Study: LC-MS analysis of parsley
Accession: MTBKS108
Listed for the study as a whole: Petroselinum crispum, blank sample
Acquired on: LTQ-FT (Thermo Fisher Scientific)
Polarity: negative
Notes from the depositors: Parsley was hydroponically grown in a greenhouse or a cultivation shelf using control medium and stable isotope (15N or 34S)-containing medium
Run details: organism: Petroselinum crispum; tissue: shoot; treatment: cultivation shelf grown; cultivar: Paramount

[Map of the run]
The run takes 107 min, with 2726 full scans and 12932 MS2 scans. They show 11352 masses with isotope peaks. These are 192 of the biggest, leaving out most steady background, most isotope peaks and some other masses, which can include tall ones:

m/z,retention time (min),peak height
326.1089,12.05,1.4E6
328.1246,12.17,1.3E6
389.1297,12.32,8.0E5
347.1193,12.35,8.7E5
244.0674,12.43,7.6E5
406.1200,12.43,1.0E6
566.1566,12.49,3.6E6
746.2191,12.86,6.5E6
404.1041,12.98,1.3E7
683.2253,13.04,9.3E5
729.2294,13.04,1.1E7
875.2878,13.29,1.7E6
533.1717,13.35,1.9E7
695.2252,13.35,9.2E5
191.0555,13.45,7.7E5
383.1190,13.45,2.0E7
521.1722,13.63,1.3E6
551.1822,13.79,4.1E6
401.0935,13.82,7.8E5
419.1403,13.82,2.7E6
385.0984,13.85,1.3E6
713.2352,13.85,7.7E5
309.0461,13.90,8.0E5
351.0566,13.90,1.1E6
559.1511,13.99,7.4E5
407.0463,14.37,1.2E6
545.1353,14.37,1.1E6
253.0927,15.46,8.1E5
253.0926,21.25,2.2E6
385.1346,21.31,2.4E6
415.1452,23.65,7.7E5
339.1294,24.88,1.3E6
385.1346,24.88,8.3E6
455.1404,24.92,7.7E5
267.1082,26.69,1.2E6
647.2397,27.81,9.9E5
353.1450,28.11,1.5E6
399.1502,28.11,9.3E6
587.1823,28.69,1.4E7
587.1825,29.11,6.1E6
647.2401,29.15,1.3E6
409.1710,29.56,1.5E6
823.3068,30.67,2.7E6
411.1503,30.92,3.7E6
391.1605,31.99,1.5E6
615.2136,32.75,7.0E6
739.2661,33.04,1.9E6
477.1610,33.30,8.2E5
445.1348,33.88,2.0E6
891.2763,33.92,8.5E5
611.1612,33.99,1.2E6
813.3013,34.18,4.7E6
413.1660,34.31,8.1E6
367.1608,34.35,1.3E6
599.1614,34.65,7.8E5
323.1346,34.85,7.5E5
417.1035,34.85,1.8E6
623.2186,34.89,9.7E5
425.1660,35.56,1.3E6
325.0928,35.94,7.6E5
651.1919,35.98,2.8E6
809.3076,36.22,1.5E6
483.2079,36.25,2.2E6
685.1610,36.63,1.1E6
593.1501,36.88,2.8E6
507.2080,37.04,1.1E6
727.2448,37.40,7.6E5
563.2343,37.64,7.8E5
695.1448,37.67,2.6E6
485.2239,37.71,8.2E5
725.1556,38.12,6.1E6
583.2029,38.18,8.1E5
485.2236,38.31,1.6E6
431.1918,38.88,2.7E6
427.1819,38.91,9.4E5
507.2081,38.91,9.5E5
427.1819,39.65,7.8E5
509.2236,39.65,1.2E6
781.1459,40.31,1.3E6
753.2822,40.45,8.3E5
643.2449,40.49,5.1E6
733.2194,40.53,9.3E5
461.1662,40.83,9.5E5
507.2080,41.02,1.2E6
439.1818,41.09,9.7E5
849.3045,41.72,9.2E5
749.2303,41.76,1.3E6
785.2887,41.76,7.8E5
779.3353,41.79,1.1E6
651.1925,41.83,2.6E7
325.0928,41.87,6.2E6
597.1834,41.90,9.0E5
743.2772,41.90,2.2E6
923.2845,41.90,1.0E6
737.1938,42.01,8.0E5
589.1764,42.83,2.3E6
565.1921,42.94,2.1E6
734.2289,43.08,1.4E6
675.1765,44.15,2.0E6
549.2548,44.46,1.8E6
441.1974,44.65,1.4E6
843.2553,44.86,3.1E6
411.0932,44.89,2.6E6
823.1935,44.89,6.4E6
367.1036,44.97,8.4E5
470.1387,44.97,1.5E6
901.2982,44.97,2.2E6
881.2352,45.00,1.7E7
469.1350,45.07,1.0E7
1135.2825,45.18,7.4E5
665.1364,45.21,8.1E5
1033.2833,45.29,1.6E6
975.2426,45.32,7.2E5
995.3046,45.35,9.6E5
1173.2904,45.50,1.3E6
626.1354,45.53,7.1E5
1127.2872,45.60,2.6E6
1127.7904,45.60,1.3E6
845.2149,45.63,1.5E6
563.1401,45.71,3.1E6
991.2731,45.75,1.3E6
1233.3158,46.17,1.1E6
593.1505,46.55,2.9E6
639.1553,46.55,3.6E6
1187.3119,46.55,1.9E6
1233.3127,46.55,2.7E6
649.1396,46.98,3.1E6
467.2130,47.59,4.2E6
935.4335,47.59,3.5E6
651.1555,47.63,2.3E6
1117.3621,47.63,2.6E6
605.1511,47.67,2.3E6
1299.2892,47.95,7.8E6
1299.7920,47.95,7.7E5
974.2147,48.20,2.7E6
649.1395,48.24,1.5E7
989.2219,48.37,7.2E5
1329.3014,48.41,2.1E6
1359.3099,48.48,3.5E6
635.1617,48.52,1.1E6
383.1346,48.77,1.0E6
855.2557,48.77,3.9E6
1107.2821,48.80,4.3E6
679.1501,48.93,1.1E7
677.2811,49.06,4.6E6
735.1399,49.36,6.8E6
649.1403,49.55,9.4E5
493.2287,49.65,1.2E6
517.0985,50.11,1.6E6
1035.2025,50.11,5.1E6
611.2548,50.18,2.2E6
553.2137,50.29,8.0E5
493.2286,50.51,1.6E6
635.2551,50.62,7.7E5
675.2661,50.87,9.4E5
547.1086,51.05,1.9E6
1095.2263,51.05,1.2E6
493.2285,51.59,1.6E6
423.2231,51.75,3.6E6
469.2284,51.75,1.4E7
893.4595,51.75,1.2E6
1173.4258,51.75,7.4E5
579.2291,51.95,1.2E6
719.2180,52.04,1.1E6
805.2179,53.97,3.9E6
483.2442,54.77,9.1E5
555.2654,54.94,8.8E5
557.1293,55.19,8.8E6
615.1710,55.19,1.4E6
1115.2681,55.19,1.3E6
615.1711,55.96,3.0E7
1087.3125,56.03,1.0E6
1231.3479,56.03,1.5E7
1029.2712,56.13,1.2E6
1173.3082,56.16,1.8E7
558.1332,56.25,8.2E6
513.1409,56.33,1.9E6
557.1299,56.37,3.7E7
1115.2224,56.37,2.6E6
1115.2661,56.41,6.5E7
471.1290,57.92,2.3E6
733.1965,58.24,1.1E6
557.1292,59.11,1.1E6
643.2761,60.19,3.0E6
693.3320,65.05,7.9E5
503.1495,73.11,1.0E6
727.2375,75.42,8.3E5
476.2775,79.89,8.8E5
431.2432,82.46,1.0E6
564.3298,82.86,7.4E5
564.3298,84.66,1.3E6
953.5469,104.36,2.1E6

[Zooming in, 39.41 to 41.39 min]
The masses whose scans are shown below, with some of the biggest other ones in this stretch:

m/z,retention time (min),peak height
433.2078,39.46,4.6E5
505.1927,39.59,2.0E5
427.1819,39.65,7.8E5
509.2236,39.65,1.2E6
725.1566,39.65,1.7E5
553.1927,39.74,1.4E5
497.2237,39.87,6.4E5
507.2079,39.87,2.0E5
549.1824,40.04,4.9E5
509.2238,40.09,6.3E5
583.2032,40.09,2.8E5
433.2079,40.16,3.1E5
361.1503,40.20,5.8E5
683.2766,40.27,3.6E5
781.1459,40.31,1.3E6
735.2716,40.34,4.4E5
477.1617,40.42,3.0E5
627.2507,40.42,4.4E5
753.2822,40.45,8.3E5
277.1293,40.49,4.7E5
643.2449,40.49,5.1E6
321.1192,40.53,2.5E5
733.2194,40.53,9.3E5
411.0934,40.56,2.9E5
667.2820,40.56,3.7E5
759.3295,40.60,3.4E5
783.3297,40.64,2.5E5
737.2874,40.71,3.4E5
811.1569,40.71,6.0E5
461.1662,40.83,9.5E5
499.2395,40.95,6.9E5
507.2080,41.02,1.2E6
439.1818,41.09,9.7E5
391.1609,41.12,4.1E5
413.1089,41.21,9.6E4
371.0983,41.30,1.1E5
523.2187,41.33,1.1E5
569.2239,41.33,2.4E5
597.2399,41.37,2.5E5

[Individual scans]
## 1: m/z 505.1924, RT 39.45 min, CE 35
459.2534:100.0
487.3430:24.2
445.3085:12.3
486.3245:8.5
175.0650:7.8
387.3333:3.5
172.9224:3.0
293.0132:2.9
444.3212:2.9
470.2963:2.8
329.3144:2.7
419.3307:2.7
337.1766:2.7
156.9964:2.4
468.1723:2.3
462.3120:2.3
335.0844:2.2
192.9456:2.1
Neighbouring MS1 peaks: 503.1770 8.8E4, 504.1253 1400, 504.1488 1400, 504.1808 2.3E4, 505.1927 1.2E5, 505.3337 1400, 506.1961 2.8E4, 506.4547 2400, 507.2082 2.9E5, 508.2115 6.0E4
Tentative composition C22H33O13-. Much of the strong signal is not assigned to this ion.

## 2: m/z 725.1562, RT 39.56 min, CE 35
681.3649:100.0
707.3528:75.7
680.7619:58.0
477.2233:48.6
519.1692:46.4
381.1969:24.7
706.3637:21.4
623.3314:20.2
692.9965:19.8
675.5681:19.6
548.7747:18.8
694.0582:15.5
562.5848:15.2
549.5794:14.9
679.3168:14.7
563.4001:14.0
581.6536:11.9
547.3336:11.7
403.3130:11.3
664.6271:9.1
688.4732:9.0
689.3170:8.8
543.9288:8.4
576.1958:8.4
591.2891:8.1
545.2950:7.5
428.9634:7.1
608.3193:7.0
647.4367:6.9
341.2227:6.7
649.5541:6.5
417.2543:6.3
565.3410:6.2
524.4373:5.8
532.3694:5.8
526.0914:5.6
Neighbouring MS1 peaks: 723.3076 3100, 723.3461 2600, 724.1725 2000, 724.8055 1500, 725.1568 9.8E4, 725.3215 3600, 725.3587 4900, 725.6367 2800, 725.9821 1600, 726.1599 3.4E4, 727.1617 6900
Tentative composition C31H33O20-. This scan alone may not settle the call. Much of the strong signal is not assigned to this ion.

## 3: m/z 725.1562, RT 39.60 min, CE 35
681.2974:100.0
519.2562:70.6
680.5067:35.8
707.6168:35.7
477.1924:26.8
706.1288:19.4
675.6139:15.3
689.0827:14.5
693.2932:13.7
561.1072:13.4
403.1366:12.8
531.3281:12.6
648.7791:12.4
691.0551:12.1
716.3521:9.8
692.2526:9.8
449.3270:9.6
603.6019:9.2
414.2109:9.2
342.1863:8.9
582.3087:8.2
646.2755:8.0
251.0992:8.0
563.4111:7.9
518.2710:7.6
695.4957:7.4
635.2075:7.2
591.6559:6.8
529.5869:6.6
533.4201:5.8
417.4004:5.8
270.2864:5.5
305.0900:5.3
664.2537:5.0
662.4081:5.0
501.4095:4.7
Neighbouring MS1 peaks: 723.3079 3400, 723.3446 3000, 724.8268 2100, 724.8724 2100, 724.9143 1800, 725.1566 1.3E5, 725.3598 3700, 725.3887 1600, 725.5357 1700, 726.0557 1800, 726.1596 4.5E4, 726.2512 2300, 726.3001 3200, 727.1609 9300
Tentative composition C31H33O20-. This scan alone may not settle the call. Much of the strong signal is not assigned to this ion.

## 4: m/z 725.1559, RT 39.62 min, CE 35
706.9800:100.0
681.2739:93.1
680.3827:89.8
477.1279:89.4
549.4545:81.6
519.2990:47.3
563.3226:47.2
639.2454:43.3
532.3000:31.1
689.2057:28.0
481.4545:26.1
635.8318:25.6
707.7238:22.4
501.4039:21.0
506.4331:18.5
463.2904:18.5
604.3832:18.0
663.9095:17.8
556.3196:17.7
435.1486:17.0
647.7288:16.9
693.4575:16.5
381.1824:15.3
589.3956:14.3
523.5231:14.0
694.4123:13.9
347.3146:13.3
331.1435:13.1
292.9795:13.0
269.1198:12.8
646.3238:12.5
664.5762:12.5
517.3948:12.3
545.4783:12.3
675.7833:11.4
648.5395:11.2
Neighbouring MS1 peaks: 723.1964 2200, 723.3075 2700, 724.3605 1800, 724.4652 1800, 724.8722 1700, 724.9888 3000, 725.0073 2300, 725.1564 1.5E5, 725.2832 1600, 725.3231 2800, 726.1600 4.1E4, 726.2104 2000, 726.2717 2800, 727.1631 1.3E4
Tentative composition C31H33O20-. This scan alone may not settle the call. Much of the strong signal is not assigned to this ion.

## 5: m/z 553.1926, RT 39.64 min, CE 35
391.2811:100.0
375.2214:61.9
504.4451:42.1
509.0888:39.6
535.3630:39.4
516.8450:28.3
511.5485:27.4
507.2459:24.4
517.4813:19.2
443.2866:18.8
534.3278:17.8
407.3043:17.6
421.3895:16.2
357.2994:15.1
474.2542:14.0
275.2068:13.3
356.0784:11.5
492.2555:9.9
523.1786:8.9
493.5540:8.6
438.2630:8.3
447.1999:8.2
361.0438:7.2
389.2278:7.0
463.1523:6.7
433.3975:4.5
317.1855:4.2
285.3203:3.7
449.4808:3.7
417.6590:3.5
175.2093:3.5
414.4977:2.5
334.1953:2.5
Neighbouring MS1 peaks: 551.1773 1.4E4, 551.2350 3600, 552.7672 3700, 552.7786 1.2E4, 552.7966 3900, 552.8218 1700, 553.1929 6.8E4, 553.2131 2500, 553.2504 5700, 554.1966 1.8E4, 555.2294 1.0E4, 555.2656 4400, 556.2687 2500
Tentative composition C26H33O13-. This scan alone may not settle the call. Much of the strong signal is not assigned to this ion.

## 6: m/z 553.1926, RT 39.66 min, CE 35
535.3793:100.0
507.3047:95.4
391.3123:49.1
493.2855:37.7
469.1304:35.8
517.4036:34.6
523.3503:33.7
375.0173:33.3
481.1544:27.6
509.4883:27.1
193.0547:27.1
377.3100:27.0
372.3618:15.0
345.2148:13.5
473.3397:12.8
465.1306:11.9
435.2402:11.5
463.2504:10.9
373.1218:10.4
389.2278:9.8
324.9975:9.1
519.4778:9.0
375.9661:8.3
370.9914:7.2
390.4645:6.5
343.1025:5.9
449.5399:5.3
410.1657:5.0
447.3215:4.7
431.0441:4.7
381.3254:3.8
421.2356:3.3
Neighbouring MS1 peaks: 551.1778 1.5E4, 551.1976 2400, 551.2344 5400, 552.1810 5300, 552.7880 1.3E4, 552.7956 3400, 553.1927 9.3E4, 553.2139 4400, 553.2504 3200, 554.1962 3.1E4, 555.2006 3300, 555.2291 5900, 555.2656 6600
Tentative composition C26H33O13-. This scan alone may not settle the call. Much of the strong signal is not assigned to this ion.

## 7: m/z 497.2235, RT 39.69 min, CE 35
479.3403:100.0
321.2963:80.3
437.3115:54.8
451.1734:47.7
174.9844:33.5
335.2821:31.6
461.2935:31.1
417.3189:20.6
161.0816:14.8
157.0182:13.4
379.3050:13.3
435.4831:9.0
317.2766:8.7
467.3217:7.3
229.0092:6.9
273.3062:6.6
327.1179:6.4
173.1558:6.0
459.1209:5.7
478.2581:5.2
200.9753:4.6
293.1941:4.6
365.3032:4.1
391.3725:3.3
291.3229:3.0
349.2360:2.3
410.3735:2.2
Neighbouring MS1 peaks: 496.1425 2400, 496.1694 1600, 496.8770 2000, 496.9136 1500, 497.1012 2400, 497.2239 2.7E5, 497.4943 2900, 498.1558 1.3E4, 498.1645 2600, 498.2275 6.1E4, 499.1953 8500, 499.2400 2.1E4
Tentative composition C21H37O13-. Much of the strong signal is not assigned to this ion.

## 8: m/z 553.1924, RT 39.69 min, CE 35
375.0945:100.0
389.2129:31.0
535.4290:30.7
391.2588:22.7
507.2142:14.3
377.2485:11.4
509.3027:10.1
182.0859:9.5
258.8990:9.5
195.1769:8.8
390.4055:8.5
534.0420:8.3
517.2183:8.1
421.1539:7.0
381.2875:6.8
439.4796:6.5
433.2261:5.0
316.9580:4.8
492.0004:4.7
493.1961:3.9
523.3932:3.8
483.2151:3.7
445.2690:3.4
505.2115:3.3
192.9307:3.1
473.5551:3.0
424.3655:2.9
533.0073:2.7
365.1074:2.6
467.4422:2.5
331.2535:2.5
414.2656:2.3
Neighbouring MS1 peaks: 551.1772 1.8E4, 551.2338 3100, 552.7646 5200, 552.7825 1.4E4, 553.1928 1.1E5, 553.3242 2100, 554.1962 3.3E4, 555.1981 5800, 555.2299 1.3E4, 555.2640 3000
Tentative composition C26H33O13-. This scan alone may not settle the call. Much of the strong signal is not assigned to this ion.

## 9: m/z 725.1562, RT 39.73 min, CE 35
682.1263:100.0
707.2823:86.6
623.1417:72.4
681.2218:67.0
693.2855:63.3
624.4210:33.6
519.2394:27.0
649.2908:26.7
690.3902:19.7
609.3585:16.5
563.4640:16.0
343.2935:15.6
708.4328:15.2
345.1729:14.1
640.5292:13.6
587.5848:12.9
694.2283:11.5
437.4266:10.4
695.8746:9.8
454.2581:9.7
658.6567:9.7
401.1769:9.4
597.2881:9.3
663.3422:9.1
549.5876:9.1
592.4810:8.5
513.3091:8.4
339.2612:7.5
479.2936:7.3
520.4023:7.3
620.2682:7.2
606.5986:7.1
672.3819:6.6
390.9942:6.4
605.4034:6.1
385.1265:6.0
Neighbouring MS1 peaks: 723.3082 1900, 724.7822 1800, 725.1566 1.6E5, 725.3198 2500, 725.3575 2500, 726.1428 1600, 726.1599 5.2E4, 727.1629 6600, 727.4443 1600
Tentative composition C31H33O20-. This scan alone may not settle the call. Much of the strong signal is not assigned to this ion.

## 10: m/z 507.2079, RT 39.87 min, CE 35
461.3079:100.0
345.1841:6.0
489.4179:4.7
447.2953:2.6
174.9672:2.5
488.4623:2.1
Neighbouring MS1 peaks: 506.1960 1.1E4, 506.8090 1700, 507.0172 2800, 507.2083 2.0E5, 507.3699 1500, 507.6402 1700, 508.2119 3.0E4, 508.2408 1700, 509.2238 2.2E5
Tentative composition C22H35O13-. This scan alone may not settle the call. Much of the strong signal is not assigned to this ion.

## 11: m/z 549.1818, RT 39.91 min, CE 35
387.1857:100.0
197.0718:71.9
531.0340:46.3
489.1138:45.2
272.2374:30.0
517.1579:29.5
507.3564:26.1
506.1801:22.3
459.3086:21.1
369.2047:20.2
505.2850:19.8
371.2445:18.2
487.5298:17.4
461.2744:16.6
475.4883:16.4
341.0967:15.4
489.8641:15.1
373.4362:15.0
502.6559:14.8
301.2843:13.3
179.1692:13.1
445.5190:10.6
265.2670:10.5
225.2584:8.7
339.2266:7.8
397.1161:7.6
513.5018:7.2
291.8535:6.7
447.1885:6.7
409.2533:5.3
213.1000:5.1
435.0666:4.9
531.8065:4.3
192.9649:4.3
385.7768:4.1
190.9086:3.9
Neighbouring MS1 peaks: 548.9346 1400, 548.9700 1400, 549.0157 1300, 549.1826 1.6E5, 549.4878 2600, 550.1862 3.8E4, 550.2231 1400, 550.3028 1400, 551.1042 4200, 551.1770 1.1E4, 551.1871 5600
Tentative composition C23H33O15-. This scan alone may not settle the call. Much of the strong signal is not assigned to this ion.

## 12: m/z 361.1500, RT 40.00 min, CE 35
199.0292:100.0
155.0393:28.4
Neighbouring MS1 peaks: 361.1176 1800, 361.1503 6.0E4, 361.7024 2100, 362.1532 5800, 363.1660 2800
Tentative composition C16H25O9-. This scan alone may not settle the call. Much of the strong signal is not assigned to this ion.

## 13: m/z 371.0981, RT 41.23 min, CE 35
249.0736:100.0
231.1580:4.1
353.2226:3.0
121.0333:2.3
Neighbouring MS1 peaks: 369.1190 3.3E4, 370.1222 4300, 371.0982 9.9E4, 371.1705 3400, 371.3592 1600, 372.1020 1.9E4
Tentative composition C16H19O10-. This scan alone may not settle the call. Much of the strong signal is not assigned to this ion.

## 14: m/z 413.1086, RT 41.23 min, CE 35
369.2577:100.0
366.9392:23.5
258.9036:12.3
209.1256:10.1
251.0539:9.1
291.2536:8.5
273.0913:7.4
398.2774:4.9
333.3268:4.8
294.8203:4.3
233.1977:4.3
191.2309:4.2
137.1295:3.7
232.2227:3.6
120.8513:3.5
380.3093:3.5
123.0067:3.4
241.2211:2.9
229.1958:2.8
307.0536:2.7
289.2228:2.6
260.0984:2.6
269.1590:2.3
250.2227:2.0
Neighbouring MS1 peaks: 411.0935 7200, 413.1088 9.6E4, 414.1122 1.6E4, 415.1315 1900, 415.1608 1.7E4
Tentative composition C18H21O11-. This scan alone may not settle the call. Much of the strong signal is not assigned to this ion.

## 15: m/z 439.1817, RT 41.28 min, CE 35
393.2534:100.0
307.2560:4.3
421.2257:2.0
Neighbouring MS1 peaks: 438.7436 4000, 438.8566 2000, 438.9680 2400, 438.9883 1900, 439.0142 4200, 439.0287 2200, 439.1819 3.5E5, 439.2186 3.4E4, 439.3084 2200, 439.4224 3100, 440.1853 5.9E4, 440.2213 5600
Tentative composition C18H31O12-. This scan alone may not settle the call. Much of the strong signal is not assigned to this ion.

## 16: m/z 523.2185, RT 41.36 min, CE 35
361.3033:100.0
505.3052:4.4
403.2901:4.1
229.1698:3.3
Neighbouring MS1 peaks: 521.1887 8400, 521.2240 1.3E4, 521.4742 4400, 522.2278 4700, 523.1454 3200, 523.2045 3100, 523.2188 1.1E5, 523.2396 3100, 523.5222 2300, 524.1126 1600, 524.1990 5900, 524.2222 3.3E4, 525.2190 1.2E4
Tentative composition C26H35O11-. Much of the strong signal is not assigned to this ion.

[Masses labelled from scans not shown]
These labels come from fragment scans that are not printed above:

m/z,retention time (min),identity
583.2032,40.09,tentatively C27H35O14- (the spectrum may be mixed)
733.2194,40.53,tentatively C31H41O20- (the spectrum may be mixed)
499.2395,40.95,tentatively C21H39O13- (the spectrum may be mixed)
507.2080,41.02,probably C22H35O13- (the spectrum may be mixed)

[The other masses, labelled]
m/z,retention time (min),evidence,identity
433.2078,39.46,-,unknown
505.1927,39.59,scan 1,tentatively C22H33O13- (the spectrum may be mixed)
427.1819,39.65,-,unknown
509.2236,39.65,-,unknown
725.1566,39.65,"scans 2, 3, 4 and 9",tentatively C31H33O20- (the spectrum may be mixed)
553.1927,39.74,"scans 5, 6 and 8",tentatively C26H33O13- (the spectrum may be mixed)
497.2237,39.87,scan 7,tentatively C21H37O13- (the spectrum may be mixed)
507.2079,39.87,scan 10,tentatively C22H35O13- (the spectrum may be mixed)
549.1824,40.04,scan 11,tentatively C23H33O15- (the spectrum may be mixed)
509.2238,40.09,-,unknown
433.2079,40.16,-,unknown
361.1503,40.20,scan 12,tentatively C16H25O9- (the spectrum may be mixed)
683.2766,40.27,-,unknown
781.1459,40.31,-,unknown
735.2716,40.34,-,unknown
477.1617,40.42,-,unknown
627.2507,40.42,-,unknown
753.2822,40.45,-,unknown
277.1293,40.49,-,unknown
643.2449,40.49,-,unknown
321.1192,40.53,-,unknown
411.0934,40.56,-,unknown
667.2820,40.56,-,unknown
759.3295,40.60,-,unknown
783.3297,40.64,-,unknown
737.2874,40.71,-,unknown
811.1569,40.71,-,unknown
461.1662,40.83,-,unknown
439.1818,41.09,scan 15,tentatively C18H31O12- (the spectrum may be mixed)
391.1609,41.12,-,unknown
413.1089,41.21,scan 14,tentatively C18H21O11- (the spectrum may be mixed)
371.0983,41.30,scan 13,tentatively C16H19O10- (the spectrum may be mixed)
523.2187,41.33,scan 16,tentatively C26H35O11- (the spectrum may be mixed)
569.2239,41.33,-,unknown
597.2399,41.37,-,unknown